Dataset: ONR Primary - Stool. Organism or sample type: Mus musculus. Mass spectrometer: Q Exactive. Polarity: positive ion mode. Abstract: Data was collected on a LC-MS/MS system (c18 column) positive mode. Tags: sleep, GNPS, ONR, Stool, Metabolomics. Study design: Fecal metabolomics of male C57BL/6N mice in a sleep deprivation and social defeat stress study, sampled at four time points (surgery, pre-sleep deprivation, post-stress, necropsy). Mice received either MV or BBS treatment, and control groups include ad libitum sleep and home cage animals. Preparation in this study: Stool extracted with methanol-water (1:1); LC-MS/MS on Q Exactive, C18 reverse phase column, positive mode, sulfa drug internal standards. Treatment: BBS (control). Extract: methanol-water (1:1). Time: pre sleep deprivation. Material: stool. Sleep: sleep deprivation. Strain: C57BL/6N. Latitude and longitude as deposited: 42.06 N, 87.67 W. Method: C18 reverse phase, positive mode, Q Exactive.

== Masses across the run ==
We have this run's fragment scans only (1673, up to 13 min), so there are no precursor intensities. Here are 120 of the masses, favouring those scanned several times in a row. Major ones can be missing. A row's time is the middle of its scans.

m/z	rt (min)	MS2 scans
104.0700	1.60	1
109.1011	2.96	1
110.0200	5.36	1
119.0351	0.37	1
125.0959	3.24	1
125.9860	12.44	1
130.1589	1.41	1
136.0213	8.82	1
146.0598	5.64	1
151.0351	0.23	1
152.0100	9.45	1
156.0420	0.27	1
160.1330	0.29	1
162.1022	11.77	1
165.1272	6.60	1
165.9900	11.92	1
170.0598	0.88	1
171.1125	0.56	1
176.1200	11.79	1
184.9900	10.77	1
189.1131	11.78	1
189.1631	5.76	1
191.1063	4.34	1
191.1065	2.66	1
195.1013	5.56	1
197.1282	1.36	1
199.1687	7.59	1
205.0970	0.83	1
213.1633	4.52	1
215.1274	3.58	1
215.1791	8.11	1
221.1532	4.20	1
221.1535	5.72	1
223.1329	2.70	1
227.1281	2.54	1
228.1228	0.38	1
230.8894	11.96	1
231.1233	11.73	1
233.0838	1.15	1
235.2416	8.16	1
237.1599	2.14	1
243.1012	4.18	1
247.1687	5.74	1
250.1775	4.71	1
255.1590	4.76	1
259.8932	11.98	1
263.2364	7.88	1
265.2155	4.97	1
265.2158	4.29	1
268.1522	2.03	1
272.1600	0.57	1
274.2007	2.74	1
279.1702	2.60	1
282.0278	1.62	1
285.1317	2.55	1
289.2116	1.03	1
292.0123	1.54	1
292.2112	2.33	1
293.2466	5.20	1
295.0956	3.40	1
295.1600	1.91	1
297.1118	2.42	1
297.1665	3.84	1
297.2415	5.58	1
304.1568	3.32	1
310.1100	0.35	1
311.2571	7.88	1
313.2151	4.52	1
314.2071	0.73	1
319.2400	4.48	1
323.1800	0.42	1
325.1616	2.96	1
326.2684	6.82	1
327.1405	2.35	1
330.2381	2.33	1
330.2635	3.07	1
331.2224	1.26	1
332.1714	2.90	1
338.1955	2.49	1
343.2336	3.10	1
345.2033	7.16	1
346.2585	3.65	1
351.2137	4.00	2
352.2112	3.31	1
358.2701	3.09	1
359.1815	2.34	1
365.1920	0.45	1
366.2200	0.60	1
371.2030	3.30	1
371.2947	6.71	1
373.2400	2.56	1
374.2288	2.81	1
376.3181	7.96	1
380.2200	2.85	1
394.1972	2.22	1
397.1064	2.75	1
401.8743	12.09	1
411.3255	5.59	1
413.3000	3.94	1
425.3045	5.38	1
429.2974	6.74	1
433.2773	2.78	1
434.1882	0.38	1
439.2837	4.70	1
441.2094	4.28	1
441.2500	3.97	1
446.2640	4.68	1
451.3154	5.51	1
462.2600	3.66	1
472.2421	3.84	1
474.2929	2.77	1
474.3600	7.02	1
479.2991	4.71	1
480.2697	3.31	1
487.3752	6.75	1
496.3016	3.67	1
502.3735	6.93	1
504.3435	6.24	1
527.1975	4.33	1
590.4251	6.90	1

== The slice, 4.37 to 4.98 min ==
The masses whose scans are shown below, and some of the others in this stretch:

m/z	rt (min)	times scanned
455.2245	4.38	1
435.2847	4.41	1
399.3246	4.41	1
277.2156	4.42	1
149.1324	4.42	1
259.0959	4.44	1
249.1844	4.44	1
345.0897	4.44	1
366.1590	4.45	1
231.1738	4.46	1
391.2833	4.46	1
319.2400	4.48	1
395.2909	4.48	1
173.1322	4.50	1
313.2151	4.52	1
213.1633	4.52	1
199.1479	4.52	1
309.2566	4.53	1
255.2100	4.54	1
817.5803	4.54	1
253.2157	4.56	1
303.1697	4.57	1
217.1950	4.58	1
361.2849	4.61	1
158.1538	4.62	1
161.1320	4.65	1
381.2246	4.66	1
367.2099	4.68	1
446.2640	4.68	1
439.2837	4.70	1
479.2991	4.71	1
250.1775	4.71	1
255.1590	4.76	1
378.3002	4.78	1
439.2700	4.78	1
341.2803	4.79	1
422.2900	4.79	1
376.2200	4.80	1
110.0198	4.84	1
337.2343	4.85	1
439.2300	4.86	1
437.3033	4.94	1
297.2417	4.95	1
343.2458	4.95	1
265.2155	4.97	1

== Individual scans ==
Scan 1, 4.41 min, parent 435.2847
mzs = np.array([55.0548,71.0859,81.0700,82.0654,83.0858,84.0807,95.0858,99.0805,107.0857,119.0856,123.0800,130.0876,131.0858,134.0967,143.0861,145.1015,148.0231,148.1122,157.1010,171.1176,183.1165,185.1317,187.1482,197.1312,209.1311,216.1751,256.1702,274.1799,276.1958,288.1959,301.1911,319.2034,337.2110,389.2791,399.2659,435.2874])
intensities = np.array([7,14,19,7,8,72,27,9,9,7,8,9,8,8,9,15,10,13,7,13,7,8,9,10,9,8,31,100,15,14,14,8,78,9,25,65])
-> Best formula C24H38N2O5 as [M+H]+; not identified further.
Fragment ions: 435.2874 precursor | 389.2791 C23H37N2O3+ | 337.2110 C18H29N2O4+ | 301.1911 C18H25N2O2+ | 288.1959 C18H26NO2+ | 276.1958 C17H26NO2+ | 274.1799 C17H24NO2+ | 256.1702 C17H22NO+ | 216.1751 C15H22N+ | 187.1482 C14H19+ | 185.1317 C14H17+ | 183.1165 C14H15+ | 171.1176 C13H15+ | 157.1010 C12H13+ | 148.1122 C10H14N+ | 148.0231 C4H6NO5+ | 145.1015 C11H13+ | 143.0861 C11H11+ | 134.0967 C9H12N+ | 131.0858 C10H11+ | 123.0800 C8H11O+ | 119.0856 C9H11+ | 107.0857 C8H11+ | 99.0805 C6H11O+ | 95.0858 C7H11+ | 84.0807 C5H10N+ | 83.0858 C6H11+ | 82.0654 C5H8N+ | 81.0700 C6H9+ | 71.0859 C5H11+ | 55.0548 C4H7+

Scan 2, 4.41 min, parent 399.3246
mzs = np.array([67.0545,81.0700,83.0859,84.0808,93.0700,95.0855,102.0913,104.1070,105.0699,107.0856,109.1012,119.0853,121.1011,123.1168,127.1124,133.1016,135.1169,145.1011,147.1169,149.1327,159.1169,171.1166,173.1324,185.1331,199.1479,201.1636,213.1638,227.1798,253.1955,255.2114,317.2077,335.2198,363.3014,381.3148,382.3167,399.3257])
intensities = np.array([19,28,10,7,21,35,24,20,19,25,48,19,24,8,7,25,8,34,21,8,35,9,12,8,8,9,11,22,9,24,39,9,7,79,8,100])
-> Ion formula C27H43O2+; adduct and structure open. Estimated probability 1.00. Class: Steroids and steroid derivatives.
Fragment ions: 399.3257 precursor | 381.3148 C27H41O+ | 255.2114 C19H27+ | 253.1955 C19H25+ | 227.1798 C17H23+ | 213.1638 C16H21+ | 201.1636 C15H21+ | 199.1479 C15H19+ | 185.1331 C14H17+ | 173.1324 C13H17+ | 171.1166 C13H15+ | 159.1169 C12H15+ | 149.1327 C11H17+ | 147.1169 C11H15+ | 145.1011 C11H13+ | 135.1169 C10H15+ | 133.1016 C10H13+ | 127.1124 C8H15O+ | 123.1168 C9H15+ | 121.1011 C9H13+ | 119.0853 C9H11+ | 109.1012 C8H13+ | 107.0856 C8H11+ | 105.0699 C8H9+ | 95.0855 C7H11+ | 93.0700 C7H9+ | 83.0859 C6H11+ | 81.0700 C6H9+ | 67.0545 C5H7+
Ranked candidates for C27H44O3 [M+H-H2O]+: Secalciferol, C=C1CCC(O)CC1=CC=C1CCCC2(C)C1CCC2C(C)CCC(O)C(C)(C)O 11% | not listed 89%

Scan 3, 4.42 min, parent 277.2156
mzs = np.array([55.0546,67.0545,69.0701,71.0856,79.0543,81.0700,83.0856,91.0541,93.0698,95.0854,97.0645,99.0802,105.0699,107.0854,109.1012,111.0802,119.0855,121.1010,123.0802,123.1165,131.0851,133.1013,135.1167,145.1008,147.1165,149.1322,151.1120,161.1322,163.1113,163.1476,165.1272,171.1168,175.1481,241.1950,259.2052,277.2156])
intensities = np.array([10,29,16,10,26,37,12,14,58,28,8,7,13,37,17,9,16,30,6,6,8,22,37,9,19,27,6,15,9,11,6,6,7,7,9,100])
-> Ion formula C18H29O2+; adduct and structure open. Estimated probability 1.00.
Fragment ions: 277.2156 precursor | 259.2052 C18H27O+ | 241.1950 C18H25+ | 175.1481 C13H19+ | 165.1272 C11H17O+ | 163.1476 C12H19+ | 163.1113 C11H15O+ | 161.1322 C12H17+ | 151.1120 C10H15O+ | 149.1322 C11H17+ | 147.1165 C11H15+ | 145.1008 C11H13+ | 135.1167 C10H15+ | 133.1013 C10H13+ | 131.0851 C10H11+ | 123.1165 C9H15+ | 123.0802 C8H11O+ | 121.1010 C9H13+ | 119.0855 C9H11+ | 111.0802 C7H11O+ | 109.1012 C8H13+ | 107.0854 C8H11+ | 105.0699 C8H9+ | 99.0802 C6H11O+ | 97.0645 C6H9O+ | 95.0854 C7H11+ | 93.0698 C7H9+ | 91.0541 C7H7+ | 83.0856 C6H11+ | 81.0700 C6H9+ | 79.0543 C6H7+ | 71.0856 C5H11+ | 69.0701 C5H9+ | 67.0545 C5H7+ | 55.0546 C4H7+

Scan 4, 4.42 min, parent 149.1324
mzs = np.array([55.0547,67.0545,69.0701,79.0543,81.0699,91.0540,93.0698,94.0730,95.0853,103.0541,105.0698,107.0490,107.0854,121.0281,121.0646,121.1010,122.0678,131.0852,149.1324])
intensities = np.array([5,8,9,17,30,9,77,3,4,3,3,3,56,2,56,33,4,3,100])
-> Ion formula C11H17+; adduct and structure open. Estimated probability 1.00.
Fragment ions: 149.1324 precursor | 121.1010 C9H13+ | 107.0854 C8H11+ | 105.0698 C8H9+ | 95.0853 C7H11+ | 93.0698 C7H9+ | 91.0540 C7H7+ | 81.0699 C6H9+ | 79.0543 C6H7+ | 69.0701 C5H9+ | 67.0545 C5H7+ | 55.0547 C4H7+

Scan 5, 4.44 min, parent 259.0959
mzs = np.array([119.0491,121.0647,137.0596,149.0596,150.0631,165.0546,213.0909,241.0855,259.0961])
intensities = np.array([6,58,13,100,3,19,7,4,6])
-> C15H14O4, seen as [M+H]+; assigned to O-Desmethylangolensin, CC(C(=O)c1ccc(O)cc1O)c1ccc(O)cc1. Estimated probability 0.97. Class: Stilbenes.
Fragment ions: 259.0961 precursor | 213.0909 C14H13O2+ | 165.0546 C9H9O3+ (piece *C(C)C(=O)c1ccc(O)cc1O) | 149.0596 C9H9O2+ (piece *C(=O)C(C)c1ccc(O)cc1) | 137.0596 C8H9O2+ | 121.0647 C8H9O+ (piece *C(C)c1ccc(O)cc1) | 119.0491 C8H7O+
Ranked candidates for C15H14O4 [M+H]+: O-Desmethylangolensin, CC(C(=O)c1ccc(O)cc1O)c1ccc(O)cc1 97% | not listed 3%

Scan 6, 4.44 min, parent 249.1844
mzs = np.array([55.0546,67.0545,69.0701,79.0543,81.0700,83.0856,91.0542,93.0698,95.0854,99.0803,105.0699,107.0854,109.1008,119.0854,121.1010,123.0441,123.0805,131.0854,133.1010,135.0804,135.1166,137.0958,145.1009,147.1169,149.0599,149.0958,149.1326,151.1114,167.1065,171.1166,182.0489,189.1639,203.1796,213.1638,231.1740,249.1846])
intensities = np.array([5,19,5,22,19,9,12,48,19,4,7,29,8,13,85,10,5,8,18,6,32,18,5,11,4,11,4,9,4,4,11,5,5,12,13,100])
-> Ion formula C16H25O2+; adduct and structure open. Estimated probability 1.00.
Fragment ions: 249.1846 precursor | 231.1740 C16H23O+ | 213.1638 C16H21+ | 203.1796 C15H23+ | 189.1639 C14H21+ | 171.1166 C13H15+ | 167.1065 C10H15O2+ | 151.1114 C10H15O+ | 149.1326 C11H17+ | 149.0958 C10H13O+ | 149.0599 C9H9O2+ | 147.1169 C11H15+ | 145.1009 C11H13+ | 137.0958 C9H13O+ | 135.1166 C10H15+ | 135.0804 C9H11O+ | 133.1010 C10H13+ | 131.0854 C10H11+ | 123.0805 C8H11O+ | 123.0441 C7H7O2+ | 121.1010 C9H13+ | 119.0854 C9H11+ | 109.1008 C8H13+ | 107.0854 C8H11+ | 105.0699 C8H9+ | 99.0803 C6H11O+ | 95.0854 C7H11+ | 93.0698 C7H9+ | 91.0542 C7H7+ | 83.0856 C6H11+ | 81.0700 C6H9+ | 79.0543 C6H7+ | 69.0701 C5H9+ | 67.0545 C5H7+ | 55.0546 C4H7+

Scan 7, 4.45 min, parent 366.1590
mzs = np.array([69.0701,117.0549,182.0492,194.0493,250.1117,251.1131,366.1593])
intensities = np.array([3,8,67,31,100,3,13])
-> Ion C16H24N5O3S+, likely [M+H]+ of C16H23N5O3S; structure open. Estimated probability 0.94. Class: Purine nucleosides.
Fragment ions: 366.1593 precursor | 250.1117 C11H16N5S+ | 194.0493 C7H8N5S+ | 182.0492 C6H8N5S+ | 117.0549 C5H9O3+
Ranked candidates for C16H23N5O3S [M+H]+: CSc1nc(NCC=C(C)C)c2ncn(C3CC(O)C(CO)O3)c2n1 (in silico) 19% | not listed 81%

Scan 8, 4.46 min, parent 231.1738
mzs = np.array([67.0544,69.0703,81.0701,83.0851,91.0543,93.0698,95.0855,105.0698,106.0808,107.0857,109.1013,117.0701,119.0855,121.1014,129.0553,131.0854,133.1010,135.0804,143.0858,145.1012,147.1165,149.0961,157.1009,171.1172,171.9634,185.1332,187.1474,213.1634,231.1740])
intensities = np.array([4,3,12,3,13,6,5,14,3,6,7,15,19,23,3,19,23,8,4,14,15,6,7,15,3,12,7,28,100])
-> Ion formula C16H23O+; adduct and structure open. Estimated probability 1.00.
Fragment ions: 231.1740 precursor | 213.1634 C16H21+ | 187.1474 C14H19+ | 185.1332 C14H17+ | 171.1172 C13H15+ | 157.1009 C12H13+ | 149.0961 C10H13O+ | 147.1165 C11H15+ | 145.1012 C11H13+ | 143.0858 C11H11+ | 135.0804 C9H11O+ | 133.1010 C10H13+ | 131.0854 C10H11+ | 121.1014 C9H13+ | 119.0855 C9H11+ | 117.0701 C9H9+ | 109.1013 C8H13+ | 107.0857 C8H11+ | 105.0698 C8H9+ | 95.0855 C7H11+ | 93.0698 C7H9+ | 91.0543 C7H7+ | 83.0851 C6H11+ | 81.0701 C6H9+ | 69.0703 C5H9+ | 67.0544 C5H7+

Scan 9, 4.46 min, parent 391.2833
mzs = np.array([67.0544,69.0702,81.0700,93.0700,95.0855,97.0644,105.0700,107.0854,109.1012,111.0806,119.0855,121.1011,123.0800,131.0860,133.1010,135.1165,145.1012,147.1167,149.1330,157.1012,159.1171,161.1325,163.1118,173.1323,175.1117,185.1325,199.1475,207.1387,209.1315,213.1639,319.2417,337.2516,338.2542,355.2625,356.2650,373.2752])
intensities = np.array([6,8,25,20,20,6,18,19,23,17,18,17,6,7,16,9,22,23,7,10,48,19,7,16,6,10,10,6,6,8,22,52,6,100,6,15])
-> Ion C24H39O4+, likely [M+H]+ of C24H38O4; structure open. Estimated probability 0.79. Class: Steroids and steroid derivatives.
Fragment ions: 355.2625 C24H35O2+ | 337.2516 C24H33O+ | 319.2417 C24H31+ | 213.1639 C16H21+ | 209.1315 C16H17+ | 207.1387 C13H19O2+ | 199.1475 C15H19+ | 185.1325 C14H17+ | 175.1117 C12H15O+ | 173.1323 C13H17+ | 163.1118 C11H15O+ | 161.1325 C12H17+ | 159.1171 C12H15+ | 157.1012 C12H13+ | 149.1330 C11H17+ | 147.1167 C11H15+ | 145.1012 C11H13+ | 135.1165 C10H15+ | 133.1010 C10H13+ | 131.0860 C10H11+ | 123.0800 C8H11O+ | 121.1011 C9H13+ | 119.0855 C9H11+ | 111.0806 C7H11O+ | 109.1012 C8H13+ | 107.0854 C8H11+ | 105.0700 C8H9+ | 97.0644 C6H9O+ | 95.0855 C7H11+ | 93.0700 C7H9+ | 81.0700 C6H9+ | 69.0702 C5H9+ | 67.0544 C5H7+
Ranked candidates for C24H38O4 [M+H]+: 3beta,6beta-Dihydroxychol-4-en-24-oic Acid, CC(CCC(=O)O)C1CCC2C3CC(O)C4=CC(O)CCC4(C)C3CCC12C 6% | 3beta,7beta-Dihydroxychol-5-en-24-oic Acid, CC(CCC(=O)O)C1CCC2C3C(O)C=C4CC(O)CCC4(C)C3CCC12C 6% | not listed 88%

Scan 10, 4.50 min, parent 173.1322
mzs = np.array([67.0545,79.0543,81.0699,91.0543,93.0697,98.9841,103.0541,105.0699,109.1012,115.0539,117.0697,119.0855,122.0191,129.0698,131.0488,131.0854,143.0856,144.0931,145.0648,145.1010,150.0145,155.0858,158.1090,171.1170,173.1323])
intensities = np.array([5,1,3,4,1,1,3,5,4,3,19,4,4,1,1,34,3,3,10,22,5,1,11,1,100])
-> Ion formula C13H17+; adduct and structure open. Estimated probability 1.00.
Fragment ions: 173.1323 precursor | 158.1090 C12H14+• | 145.1010 C11H13+ | 143.0856 C11H11+ | 131.0854 C10H11+ | 119.0855 C9H11+ | 117.0697 C9H9+ | 115.0539 C9H7+ | 109.1012 C8H13+ | 105.0699 C8H9+ | 103.0541 C8H7+ | 91.0543 C7H7+ | 81.0699 C6H9+ | 67.0545 C5H7+
Ranked candidates: 1,1,6-Trimethyl-1,2-dihydronaphthalene, Cc1ccc2c(c1)C=CCC2(C)C as [M+H]+ 19% | 4,6,7-trimethyl-1,2,3,4-tetrahydronaphthalen-1-ol, Cc1cc2c(cc1C)C(O)CCC2C as [M+H-H2O]+ 9% | 2,2,4,7-tetramethyl-1,3-dihydroinden-1-ol, Cc1ccc(C)c2c1CC(C)(C)C2O as [M+H-H2O]+ 5% | not listed 67%

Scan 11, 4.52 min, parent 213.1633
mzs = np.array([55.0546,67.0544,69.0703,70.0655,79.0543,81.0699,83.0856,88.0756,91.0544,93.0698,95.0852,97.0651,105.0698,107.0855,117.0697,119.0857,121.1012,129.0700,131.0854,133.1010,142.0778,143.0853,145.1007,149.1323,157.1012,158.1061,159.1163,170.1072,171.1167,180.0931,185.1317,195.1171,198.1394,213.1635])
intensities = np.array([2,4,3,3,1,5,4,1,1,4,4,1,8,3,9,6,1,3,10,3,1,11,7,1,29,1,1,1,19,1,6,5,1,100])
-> Precursor ion composition C16H21+; no structure assigned.
Fragment ions: 213.1635 precursor | 185.1317 C14H17+ | 171.1167 C13H15+ | 159.1163 C12H15+ | 157.1012 C12H13+ | 145.1007 C11H13+ | 143.0853 C11H11+ | 133.1010 C10H13+ | 131.0854 C10H11+ | 129.0700 C10H9+ | 121.1012 C9H13+ | 119.0857 C9H11+ | 117.0697 C9H9+ | 107.0855 C8H11+ | 105.0698 C8H9+ | 95.0852 C7H11+ | 93.0698 C7H9+ | 83.0856 C6H11+ | 81.0699 C6H9+ | 79.0543 C6H7+ | 69.0703 C5H9+ | 67.0544 C5H7+ | 55.0546 C4H7+

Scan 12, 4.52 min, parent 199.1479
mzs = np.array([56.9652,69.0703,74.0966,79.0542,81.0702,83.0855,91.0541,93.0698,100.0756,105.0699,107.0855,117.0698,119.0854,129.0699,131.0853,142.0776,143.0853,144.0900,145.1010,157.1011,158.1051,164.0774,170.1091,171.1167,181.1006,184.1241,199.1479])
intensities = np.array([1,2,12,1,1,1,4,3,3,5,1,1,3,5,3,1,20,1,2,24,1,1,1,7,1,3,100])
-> Ion formula C15H19+; adduct and structure open. Estimated probability 1.00.
Fragment ions: 199.1479 precursor | 184.1241 C14H16+• | 171.1167 C13H15+ | 157.1011 C12H13+ | 145.1010 C11H13+ | 143.0853 C11H11+ | 131.0853 C10H11+ | 129.0699 C10H9+ | 119.0854 C9H11+ | 117.0698 C9H9+ | 105.0699 C8H9+ | 93.0698 C7H9+ | 91.0541 C7H7+ | 81.0702 C6H9+ | 69.0703 C5H9+

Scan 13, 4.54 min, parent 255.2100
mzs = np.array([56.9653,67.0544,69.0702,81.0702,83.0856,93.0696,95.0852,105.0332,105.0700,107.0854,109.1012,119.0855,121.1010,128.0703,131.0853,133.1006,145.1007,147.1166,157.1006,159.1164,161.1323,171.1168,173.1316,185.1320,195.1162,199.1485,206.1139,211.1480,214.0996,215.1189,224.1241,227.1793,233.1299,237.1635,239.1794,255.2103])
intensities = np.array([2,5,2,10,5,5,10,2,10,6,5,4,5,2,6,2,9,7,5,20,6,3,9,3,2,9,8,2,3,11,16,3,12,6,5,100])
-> Ion formula C19H27+; adduct and structure open. Estimated probability 0.96.
Fragment ions: 255.2103 precursor | 239.1794 C18H23+ | 227.1793 C17H23+ | 211.1480 C16H19+ | 199.1485 C15H19+ | 185.1320 C14H17+ | 173.1316 C13H17+ | 171.1168 C13H15+ | 161.1323 C12H17+ | 159.1164 C12H15+ | 157.1006 C12H13+ | 147.1166 C11H15+ | 145.1007 C11H13+ | 133.1006 C10H13+ | 131.0853 C10H11+ | 121.1010 C9H13+ | 119.0855 C9H11+ | 109.1012 C8H13+ | 107.0854 C8H11+ | 105.0700 C8H9+ | 95.0852 C7H11+ | 93.0696 C7H9+ | 83.0856 C6H11+ | 81.0702 C6H9+ | 69.0702 C5H9+ | 67.0544 C5H7+
Ranked candidates: Androsterone, CC12CCC3C(CCC4CC(O)CCC43C)C1CCC2=O as [M+H-2H2O]+ 17% | CC12CCCC1C1=CC=C3C=CCCC3(C)C1CC2 as [M+H]+ 16% | not listed 67%

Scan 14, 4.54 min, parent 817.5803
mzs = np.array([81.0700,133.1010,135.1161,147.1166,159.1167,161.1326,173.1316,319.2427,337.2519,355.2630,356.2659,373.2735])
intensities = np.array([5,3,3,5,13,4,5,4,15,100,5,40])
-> Ion formula C48H81O10+; adduct and structure open. Estimated probability 1.00. Class: Steroids and steroid derivatives.
Fragment ions: 373.2735 C24H37O3+ | 355.2630 C24H35O2+ | 337.2519 C24H33O+ | 319.2427 C24H31+ | 173.1316 C13H17+ | 161.1326 C12H17+ | 159.1167 C12H15+ | 147.1166 C11H15+ | 81.0700 C6H9+

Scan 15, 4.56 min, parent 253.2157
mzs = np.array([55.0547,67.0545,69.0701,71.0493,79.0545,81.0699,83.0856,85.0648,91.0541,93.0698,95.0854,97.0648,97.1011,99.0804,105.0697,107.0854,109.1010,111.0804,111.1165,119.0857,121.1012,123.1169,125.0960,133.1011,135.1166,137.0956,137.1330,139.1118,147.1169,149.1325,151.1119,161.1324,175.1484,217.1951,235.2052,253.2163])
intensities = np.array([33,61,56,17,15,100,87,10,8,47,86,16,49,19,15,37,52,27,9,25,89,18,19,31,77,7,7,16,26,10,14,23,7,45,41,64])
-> Ion formula C16H29O2+; adduct and structure open. Estimated probability 1.00.
Fragment ions: 253.2163 precursor | 235.2052 C16H27O+ | 217.1951 C16H25+ | 175.1484 C13H19+ | 151.1119 C10H15O+ | 149.1325 C11H17+ | 139.1118 C9H15O+ | 137.1330 C10H17+ | 137.0956 C9H13O+ | 135.1166 C10H15+ | 133.1011 C10H13+ | 125.0960 C8H13O+ | 123.1169 C9H15+ | 121.1012 C9H13+ | 119.0857 C9H11+ | 111.1165 C8H15+ | 111.0804 C7H11O+ | 109.1010 C8H13+ | 107.0854 C8H11+ | 105.0697 C8H9+ | 99.0804 C6H11O+ | 97.1011 C7H13+ | 97.0648 C6H9O+ | 95.0854 C7H11+ | 93.0698 C7H9+ | 91.0541 C7H7+ | 85.0648 C5H9O+ | 83.0856 C6H11+ | 81.0699 C6H9+ | 79.0545 C6H7+ | 71.0493 C4H7O+ | 69.0701 C5H9+ | 67.0545 C5H7+ | 55.0547 C4H7+

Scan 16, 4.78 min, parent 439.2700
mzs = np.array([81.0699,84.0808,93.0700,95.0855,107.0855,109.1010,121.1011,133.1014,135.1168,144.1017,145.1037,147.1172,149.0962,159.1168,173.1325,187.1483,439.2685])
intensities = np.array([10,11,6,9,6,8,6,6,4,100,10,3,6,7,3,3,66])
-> Formula candidates: C25H35N4O3+ 0.53. The first would be C25H34N4O3 as [M+H]+. Assuming C25H35N4O3+: fragment formulas: 159.1168 C12H15+, 149.0962 C10H13O+, 144.1017 C7H14NO2+, 133.1014 C10H13+, 121.1011 C9H13+, 109.1010 C8H13+, 107.0855 C8H11+, 95.0855 C7H11+, 93.0700 C7H9+, 84.0808 C5H10N+, 81.0699 C6H9+.

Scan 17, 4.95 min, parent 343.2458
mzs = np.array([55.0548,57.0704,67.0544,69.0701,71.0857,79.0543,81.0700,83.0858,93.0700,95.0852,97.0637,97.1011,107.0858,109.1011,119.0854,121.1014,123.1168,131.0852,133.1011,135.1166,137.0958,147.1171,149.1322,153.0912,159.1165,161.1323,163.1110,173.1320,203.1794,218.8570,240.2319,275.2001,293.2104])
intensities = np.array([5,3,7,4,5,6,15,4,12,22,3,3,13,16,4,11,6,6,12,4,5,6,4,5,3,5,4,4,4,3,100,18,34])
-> Ion C19H35O5+, likely [M+H]+ of C19H34O5; structure open. Estimated probability 0.82.
Fragment ions: 293.2104 C18H29O3+ | 275.2001 C18H27O2+ | 173.1320 C13H17+ | 161.1323 C12H17+ | 153.0912 C9H13O2+ | 149.1322 C11H17+ | 147.1171 C11H15+ | 137.0958 C9H13O+ | 135.1166 C10H15+ | 133.1011 C10H13+ | 131.0852 C10H11+ | 123.1168 C9H15+ | 121.1014 C9H13+ | 119.0854 C9H11+ | 109.1011 C8H13+ | 107.0858 C8H11+ | 95.0852 C7H11+ | 93.0700 C7H9+ | 81.0700 C6H9+ | 79.0543 C6H7+ | 71.0857 C5H11+ | 69.0701 C5H9+ | 67.0544 C5H7+ | 55.0548 C4H7+

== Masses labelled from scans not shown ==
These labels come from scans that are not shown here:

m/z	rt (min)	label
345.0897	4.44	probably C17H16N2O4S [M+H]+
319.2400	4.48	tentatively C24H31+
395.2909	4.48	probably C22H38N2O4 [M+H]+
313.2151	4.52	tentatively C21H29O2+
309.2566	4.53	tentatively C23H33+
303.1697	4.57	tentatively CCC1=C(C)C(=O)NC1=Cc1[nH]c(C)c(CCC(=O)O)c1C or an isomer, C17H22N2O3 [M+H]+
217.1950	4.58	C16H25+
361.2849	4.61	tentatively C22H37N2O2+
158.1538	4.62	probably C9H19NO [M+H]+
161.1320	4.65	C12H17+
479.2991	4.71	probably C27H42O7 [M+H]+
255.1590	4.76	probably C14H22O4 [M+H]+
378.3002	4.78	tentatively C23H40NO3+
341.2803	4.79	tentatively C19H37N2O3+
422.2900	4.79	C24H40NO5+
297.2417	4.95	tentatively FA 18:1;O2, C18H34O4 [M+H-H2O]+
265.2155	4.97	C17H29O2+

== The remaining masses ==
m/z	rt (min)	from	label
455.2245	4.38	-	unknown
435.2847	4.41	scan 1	probably C24H38N2O5 [M+H]+
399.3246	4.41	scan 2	C27H43O2+
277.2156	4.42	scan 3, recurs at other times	C18H29O2+ (perhaps background, or a peak's tail)
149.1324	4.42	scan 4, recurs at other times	C11H17+ (perhaps background, or a peak's tail)
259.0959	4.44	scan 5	O-Desmethylangolensin, C15H14O4 [M+H]+
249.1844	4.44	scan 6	C16H25O2+
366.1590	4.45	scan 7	probably C16H23N5O3S [M+H]+
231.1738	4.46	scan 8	C16H23O+
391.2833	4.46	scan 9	probably C24H38O4 [M+H]+
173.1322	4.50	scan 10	C13H17+
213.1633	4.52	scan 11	C16H21+
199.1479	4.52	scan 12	C15H19+
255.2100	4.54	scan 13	C19H27+
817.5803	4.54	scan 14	C48H81O10+
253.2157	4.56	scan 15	C16H29O2+
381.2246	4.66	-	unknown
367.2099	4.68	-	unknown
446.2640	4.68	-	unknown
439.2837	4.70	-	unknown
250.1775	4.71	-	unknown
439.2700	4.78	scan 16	unknown
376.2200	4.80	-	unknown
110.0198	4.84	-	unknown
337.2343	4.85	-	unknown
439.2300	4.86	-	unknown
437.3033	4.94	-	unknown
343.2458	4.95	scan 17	probably C19H34O5 [M+H]+